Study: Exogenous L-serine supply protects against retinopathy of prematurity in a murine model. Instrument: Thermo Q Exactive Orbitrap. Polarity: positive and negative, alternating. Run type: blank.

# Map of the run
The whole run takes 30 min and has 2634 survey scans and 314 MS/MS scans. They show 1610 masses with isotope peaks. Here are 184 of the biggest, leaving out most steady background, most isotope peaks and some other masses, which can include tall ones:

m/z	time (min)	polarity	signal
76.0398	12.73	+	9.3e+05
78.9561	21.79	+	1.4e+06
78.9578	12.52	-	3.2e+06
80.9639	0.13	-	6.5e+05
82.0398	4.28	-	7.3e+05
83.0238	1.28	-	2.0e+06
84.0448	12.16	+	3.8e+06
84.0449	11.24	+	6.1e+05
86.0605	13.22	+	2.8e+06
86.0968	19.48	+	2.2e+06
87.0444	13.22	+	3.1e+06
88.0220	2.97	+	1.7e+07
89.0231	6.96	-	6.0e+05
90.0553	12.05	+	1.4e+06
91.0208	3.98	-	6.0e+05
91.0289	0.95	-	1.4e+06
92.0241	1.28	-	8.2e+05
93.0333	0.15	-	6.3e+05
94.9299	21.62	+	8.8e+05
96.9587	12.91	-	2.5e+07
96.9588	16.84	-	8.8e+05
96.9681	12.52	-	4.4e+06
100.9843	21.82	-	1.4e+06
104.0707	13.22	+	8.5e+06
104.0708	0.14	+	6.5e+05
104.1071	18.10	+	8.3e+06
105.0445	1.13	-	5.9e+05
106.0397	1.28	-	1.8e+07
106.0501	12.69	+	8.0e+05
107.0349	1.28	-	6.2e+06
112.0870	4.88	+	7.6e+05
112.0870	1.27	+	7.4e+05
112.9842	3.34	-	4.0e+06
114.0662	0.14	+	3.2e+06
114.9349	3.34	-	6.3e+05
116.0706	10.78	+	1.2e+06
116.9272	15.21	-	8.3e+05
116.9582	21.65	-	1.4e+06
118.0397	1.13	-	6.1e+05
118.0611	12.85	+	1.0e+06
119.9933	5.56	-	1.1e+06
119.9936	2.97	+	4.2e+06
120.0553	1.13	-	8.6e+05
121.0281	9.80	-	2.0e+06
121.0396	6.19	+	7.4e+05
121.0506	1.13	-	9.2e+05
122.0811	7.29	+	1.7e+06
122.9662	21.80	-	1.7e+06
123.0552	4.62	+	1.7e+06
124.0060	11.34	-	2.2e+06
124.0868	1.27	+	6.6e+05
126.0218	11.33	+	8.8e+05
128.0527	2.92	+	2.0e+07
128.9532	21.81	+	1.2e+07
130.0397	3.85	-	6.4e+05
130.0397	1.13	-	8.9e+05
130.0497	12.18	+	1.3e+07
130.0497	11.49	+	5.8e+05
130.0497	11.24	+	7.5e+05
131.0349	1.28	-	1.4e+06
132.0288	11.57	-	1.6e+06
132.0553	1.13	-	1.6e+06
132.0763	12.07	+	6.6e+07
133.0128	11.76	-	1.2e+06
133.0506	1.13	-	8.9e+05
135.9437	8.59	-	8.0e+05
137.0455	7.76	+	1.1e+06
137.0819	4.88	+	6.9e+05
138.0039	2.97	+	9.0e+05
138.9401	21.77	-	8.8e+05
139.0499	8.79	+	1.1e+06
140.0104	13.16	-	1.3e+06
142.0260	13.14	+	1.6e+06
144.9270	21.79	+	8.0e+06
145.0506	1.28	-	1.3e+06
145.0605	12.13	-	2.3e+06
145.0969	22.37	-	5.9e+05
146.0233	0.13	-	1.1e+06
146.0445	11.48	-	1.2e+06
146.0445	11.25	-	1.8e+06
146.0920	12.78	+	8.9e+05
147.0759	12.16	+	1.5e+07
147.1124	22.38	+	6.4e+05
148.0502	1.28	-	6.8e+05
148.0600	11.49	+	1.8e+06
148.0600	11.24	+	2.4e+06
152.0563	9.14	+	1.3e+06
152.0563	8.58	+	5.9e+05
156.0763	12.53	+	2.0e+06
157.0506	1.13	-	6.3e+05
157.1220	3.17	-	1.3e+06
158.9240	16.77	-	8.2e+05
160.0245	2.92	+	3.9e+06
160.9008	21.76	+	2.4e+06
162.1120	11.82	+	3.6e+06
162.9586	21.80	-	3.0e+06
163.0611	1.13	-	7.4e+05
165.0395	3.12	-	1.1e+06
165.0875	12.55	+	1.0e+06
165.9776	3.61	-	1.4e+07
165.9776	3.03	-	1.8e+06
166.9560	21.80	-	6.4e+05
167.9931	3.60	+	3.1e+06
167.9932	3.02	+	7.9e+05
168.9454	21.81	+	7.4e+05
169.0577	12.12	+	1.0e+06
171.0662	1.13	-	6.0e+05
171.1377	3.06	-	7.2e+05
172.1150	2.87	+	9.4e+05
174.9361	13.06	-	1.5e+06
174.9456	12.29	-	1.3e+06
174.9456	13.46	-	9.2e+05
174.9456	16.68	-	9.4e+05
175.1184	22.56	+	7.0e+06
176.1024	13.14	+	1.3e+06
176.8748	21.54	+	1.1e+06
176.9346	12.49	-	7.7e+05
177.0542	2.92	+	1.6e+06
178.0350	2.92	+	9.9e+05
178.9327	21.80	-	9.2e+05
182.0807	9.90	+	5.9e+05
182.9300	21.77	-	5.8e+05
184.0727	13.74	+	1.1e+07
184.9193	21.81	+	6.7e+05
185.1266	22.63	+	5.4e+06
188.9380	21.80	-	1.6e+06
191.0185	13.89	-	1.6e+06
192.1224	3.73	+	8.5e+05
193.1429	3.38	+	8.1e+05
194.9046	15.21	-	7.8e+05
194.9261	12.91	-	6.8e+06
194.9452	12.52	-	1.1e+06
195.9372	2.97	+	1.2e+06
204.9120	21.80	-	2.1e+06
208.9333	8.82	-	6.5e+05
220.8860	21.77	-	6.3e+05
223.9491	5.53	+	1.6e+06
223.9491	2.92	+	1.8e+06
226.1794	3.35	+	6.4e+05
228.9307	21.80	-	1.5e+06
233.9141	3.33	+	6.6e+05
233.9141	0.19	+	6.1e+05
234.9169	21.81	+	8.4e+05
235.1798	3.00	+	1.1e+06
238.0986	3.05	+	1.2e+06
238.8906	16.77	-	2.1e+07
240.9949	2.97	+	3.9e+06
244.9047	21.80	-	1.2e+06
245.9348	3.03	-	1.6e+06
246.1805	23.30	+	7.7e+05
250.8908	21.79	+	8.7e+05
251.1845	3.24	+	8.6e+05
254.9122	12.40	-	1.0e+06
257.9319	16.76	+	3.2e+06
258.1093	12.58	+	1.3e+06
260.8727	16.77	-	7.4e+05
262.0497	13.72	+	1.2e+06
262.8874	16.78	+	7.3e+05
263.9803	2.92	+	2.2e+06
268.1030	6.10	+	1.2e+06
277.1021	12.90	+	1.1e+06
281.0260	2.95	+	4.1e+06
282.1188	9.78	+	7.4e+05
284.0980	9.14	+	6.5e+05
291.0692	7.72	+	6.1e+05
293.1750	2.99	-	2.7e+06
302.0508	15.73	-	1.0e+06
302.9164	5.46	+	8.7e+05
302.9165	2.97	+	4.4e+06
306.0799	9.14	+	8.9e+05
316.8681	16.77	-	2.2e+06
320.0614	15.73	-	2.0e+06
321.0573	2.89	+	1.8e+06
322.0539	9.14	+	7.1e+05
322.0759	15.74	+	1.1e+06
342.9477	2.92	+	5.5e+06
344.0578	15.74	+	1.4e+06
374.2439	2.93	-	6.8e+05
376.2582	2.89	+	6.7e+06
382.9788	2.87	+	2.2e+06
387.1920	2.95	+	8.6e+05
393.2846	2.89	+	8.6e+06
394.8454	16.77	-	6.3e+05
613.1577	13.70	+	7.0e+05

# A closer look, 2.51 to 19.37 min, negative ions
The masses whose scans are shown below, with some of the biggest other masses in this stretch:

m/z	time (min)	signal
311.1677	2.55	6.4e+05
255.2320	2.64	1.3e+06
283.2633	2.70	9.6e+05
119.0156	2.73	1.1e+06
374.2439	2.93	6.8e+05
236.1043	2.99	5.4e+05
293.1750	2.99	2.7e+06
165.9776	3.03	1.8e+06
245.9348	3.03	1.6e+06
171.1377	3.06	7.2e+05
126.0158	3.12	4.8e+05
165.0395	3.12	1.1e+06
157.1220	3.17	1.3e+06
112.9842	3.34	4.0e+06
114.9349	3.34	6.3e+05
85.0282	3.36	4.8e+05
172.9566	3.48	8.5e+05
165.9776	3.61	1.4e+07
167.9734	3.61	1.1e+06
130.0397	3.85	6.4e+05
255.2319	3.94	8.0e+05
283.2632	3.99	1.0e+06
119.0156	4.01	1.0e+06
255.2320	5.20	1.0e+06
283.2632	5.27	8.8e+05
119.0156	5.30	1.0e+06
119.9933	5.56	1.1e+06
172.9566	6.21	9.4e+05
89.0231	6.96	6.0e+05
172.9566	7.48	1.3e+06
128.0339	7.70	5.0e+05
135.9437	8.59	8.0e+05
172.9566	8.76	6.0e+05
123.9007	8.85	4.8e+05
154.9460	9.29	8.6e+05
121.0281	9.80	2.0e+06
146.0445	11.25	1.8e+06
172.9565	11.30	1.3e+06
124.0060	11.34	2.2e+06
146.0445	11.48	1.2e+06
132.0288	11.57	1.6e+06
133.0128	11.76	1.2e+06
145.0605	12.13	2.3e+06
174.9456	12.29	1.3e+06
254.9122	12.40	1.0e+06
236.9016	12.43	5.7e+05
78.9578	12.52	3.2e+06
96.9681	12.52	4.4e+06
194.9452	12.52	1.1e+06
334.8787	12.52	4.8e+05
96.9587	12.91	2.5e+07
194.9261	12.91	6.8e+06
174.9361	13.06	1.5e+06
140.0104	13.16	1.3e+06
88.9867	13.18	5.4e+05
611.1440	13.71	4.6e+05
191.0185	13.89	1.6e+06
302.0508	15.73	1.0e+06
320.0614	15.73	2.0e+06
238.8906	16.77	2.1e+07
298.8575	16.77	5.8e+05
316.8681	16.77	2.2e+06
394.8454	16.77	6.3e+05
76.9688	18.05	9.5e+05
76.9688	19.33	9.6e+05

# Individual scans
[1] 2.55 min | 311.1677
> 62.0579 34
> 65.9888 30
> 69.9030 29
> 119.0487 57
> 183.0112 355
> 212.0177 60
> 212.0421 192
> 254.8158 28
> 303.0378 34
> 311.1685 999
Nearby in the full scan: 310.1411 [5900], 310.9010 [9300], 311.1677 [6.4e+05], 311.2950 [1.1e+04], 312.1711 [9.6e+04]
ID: Best ion formula, uncertain: C17H27O3S-.

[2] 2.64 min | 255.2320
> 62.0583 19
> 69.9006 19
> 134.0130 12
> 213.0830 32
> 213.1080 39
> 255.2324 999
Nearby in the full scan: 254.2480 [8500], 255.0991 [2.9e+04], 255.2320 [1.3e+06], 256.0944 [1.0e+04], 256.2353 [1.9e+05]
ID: Best ion formula, uncertain: C16H31O2-.

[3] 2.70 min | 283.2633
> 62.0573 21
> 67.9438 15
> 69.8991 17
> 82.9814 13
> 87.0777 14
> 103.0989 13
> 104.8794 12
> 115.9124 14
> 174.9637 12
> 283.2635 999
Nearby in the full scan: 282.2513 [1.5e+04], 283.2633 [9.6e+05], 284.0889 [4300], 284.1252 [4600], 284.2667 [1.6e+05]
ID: Best ion formula, uncertain: C18H35O2-.

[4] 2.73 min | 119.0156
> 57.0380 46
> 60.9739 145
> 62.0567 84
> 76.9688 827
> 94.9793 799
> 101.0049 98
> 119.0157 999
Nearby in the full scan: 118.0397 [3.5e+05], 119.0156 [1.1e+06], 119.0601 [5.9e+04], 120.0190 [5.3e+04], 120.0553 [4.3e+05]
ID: Likely inorganic or metal-containing ion. (p = 0.80)

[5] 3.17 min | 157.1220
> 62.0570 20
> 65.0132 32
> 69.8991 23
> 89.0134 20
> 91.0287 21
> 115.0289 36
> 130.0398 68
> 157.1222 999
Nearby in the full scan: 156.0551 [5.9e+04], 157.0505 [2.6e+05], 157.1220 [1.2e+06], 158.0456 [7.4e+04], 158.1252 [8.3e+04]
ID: Ion C9H17O2-, likely [M-H]- of C9H18O2; structure open.

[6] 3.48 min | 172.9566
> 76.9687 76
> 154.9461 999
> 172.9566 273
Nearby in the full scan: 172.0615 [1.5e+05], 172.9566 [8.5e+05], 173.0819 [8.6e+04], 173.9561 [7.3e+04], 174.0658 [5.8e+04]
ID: Likely inorganic or metal-containing ion. (p = 0.80)

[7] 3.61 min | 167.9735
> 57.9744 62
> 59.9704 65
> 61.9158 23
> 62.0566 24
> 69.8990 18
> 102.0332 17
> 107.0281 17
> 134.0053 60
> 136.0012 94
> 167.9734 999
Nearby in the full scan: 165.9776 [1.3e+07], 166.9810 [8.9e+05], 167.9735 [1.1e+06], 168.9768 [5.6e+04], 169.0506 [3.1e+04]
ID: Unassigned.

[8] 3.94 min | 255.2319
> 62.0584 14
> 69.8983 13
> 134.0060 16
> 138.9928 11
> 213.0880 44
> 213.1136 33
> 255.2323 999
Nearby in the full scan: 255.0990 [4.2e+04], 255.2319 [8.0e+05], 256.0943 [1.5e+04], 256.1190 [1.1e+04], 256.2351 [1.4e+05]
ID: Ion C16H31O2-, likely [M-H]- of C16H32O2; structure open.

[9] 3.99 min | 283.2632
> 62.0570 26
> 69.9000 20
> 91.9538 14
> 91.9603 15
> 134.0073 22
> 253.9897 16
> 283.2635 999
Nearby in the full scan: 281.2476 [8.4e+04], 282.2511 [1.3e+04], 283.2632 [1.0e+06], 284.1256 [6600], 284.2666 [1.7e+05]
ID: Best ion formula, uncertain: C18H35O2-.

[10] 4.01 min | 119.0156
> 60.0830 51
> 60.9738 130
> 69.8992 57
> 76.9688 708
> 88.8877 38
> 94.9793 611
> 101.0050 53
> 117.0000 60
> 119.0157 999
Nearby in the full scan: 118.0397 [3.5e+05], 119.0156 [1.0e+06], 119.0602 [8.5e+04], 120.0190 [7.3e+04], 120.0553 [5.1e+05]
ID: Likely inorganic or metal-containing ion. (p = 0.80)

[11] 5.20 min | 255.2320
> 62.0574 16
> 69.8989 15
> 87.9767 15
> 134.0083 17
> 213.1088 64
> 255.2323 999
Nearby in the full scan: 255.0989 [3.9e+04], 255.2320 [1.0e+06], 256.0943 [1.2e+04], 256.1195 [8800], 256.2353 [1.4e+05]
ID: Composition C16H31O2-; not identified further.

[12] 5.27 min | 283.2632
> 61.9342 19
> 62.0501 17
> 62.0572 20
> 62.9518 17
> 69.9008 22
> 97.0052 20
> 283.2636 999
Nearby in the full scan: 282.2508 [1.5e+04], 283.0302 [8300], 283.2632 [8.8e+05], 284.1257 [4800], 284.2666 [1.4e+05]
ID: Best ion formula, uncertain: C18H35O2-.

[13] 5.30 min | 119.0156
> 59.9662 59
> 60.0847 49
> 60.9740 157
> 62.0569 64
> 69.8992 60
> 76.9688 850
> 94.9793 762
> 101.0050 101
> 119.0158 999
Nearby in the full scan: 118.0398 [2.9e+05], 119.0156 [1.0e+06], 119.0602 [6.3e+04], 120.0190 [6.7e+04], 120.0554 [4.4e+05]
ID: Likely inorganic or metal-containing ion. (p = 0.80)

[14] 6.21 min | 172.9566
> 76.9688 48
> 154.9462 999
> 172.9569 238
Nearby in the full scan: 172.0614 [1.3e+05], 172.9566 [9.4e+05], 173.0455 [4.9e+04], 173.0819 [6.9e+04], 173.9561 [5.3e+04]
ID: Likely inorganic or metal-containing ion. (p = 0.80)

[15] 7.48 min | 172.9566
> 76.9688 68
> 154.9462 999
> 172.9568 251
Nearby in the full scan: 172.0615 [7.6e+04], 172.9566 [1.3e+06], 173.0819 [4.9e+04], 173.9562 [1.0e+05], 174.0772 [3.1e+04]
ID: Likely inorganic or metal-containing ion. (p = 0.80)

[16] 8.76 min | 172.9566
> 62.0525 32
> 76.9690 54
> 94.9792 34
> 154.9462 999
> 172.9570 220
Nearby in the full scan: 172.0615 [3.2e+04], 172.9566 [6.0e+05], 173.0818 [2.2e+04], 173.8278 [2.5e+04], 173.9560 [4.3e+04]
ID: Likely inorganic or metal-containing ion. (p = 0.80)

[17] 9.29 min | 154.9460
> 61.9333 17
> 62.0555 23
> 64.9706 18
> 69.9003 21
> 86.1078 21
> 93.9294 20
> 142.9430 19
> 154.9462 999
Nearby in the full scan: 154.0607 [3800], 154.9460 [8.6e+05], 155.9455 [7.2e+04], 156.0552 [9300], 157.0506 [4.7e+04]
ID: Likely inorganic or metal-containing ion. (p = 0.65)

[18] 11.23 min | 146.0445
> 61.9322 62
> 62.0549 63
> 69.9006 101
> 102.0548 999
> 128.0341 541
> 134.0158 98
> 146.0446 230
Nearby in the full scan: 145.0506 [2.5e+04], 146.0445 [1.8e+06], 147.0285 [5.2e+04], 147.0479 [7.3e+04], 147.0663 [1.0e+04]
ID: Best ion formula, uncertain: C5H8NO4-. This scan alone may not settle the call.

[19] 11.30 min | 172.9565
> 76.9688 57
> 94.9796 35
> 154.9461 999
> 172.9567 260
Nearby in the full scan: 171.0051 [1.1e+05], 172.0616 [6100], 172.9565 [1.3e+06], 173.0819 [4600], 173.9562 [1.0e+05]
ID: Likely inorganic or metal-containing ion. (p = 0.80)

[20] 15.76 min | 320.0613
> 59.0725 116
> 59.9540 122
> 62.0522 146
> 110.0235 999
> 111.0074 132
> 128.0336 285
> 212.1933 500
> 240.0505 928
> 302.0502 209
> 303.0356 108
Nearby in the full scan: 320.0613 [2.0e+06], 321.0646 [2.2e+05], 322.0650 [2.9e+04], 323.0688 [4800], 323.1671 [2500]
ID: Best ion formula, uncertain: C11H14NO10-. This ion alone may not settle the call.

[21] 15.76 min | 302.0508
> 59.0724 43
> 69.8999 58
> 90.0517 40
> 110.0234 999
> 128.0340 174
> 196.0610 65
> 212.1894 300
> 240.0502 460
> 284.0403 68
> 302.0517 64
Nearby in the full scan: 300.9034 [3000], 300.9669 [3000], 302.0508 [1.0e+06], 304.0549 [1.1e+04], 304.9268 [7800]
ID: Composition C11H12NO9-; not identified further. This ion alone may not settle the call.

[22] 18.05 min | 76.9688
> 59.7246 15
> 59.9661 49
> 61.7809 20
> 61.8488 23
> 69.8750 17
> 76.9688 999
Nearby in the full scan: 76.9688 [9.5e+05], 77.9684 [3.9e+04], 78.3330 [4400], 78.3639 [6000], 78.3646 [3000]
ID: Likely inorganic or metal-containing ion. This scan alone may not settle the call. (p = 0.78)

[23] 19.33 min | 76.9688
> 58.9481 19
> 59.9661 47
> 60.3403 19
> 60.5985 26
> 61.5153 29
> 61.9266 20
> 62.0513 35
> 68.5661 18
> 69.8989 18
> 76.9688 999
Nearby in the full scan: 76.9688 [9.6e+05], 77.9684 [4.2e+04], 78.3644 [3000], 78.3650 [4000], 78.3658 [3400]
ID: Likely inorganic or metal-containing ion. (p = 0.80)

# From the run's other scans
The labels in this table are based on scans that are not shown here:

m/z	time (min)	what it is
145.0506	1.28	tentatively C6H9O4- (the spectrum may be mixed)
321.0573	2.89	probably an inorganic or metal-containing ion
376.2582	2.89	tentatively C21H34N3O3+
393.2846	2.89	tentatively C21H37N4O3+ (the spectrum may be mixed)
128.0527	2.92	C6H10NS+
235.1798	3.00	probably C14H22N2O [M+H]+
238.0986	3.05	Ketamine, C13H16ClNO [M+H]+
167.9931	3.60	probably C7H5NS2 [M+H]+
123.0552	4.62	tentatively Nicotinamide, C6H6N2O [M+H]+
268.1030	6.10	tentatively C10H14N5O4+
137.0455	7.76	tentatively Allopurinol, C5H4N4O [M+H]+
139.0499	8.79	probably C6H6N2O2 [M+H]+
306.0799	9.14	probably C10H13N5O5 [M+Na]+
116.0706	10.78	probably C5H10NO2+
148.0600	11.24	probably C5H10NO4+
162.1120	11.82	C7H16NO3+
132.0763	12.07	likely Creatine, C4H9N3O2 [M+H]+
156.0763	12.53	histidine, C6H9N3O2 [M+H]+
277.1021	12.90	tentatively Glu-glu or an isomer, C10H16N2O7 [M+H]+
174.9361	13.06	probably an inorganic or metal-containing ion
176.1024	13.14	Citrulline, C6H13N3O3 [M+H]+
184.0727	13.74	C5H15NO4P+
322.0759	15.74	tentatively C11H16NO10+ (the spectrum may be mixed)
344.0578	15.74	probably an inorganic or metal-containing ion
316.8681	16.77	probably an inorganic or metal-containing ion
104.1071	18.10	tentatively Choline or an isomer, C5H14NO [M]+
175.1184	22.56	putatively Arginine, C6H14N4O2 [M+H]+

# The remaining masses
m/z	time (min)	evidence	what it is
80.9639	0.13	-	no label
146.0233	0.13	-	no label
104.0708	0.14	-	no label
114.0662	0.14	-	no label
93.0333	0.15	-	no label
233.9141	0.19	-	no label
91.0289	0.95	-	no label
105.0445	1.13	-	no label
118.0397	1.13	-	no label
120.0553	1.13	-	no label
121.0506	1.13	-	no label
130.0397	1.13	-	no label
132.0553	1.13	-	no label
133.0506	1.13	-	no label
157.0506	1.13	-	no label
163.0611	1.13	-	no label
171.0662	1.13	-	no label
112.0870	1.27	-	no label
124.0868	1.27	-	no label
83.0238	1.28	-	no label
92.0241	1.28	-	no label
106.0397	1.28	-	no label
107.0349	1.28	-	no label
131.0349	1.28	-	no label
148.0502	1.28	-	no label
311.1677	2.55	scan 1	tentatively C17H27O3S-
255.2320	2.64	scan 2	tentatively C16H31O2-
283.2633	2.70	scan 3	tentatively C18H35O2-
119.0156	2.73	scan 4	probably an inorganic or metal-containing ion
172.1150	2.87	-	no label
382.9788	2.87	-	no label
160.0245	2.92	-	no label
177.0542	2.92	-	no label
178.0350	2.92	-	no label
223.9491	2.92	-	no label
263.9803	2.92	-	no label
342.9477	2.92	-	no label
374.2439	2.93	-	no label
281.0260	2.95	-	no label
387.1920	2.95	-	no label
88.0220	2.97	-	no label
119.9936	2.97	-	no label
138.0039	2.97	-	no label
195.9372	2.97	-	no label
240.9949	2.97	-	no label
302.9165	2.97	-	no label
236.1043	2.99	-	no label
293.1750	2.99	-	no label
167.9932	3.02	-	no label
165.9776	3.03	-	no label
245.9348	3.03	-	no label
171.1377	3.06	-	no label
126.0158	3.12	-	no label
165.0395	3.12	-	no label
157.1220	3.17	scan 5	probably C9H18O2 [M-H]-
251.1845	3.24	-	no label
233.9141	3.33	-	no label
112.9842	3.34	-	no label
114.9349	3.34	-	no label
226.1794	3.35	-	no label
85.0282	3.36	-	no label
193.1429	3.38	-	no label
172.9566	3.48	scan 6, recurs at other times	probably an inorganic or metal-containing ion (perhaps background, or a peak's tail)
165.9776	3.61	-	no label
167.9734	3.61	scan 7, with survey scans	probably an isotope peak of 165.9776
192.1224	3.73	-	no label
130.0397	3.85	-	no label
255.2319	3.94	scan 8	probably C16H32O2 [M-H]-
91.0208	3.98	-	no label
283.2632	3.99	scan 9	tentatively C18H35O2-
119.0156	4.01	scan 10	probably an inorganic or metal-containing ion
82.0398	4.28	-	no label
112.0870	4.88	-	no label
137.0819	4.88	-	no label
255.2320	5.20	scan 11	probably C16H31O2-
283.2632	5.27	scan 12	tentatively C18H35O2-
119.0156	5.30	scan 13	probably an inorganic or metal-containing ion
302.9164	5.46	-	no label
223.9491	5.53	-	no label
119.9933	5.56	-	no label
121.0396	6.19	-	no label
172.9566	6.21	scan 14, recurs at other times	probably an inorganic or metal-containing ion (perhaps background, or a peak's tail)
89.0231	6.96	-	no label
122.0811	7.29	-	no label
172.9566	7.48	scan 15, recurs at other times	probably an inorganic or metal-containing ion (perhaps background, or a peak's tail)
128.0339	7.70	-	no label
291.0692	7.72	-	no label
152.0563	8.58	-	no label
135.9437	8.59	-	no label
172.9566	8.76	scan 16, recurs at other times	probably an inorganic or metal-containing ion (perhaps background, or a peak's tail)
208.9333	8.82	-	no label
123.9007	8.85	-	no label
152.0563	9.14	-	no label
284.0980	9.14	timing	probably [M+H]+ of the molecule that gives 306.0799 (C10H13N5O5)
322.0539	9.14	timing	probably [M+K]+ of the molecule that gives 306.0799 (C10H13N5O5)
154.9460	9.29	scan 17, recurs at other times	probably an inorganic or metal-containing ion (perhaps background, or a peak's tail)
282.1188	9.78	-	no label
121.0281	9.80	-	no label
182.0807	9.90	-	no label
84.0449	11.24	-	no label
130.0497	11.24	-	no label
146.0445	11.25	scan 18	tentatively C5H8NO4-
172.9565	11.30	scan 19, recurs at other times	probably an inorganic or metal-containing ion (perhaps background, or a peak's tail)
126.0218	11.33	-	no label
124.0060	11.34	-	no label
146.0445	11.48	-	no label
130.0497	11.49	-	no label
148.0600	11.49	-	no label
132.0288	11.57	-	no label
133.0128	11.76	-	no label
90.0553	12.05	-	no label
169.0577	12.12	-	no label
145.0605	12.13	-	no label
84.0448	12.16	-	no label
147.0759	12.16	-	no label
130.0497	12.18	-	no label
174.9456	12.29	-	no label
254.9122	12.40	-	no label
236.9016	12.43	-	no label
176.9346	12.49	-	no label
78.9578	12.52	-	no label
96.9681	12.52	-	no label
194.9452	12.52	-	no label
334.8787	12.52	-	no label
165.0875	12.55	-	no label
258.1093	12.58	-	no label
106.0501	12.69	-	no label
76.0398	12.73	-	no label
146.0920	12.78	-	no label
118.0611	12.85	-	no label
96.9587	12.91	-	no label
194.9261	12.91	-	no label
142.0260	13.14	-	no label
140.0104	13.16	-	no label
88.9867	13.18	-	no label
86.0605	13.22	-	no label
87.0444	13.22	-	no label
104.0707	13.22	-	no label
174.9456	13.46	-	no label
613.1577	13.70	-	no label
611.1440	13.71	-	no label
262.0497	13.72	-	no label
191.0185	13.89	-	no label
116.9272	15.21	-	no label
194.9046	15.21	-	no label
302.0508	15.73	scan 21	probably C11H12NO9-
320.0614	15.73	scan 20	tentatively C11H14NO10-
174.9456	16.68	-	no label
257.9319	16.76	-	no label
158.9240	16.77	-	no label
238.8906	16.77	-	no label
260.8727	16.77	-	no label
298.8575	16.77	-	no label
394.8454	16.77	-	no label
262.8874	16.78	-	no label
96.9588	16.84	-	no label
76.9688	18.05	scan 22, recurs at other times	probably an inorganic or metal-containing ion (perhaps background, or a peak's tail)
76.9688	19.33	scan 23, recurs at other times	probably an inorganic or metal-containing ion (perhaps background, or a peak's tail)
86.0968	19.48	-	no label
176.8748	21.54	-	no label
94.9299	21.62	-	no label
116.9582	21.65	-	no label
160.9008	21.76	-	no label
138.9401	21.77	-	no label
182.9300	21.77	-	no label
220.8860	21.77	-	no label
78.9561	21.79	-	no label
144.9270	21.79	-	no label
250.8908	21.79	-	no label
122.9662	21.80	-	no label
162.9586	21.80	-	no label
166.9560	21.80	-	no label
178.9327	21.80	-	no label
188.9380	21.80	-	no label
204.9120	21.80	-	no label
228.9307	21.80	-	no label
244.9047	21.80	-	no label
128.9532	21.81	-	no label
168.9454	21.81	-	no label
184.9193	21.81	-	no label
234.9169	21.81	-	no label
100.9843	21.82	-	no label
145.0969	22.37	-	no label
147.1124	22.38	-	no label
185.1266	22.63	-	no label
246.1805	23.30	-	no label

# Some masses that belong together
- At 9.14 min, 3 masses probably come from one molecule, C10H13N5O5: 306.0799 [M+Na]+, 284.0980 [M+H]+ and 322.0539 [M+K]+.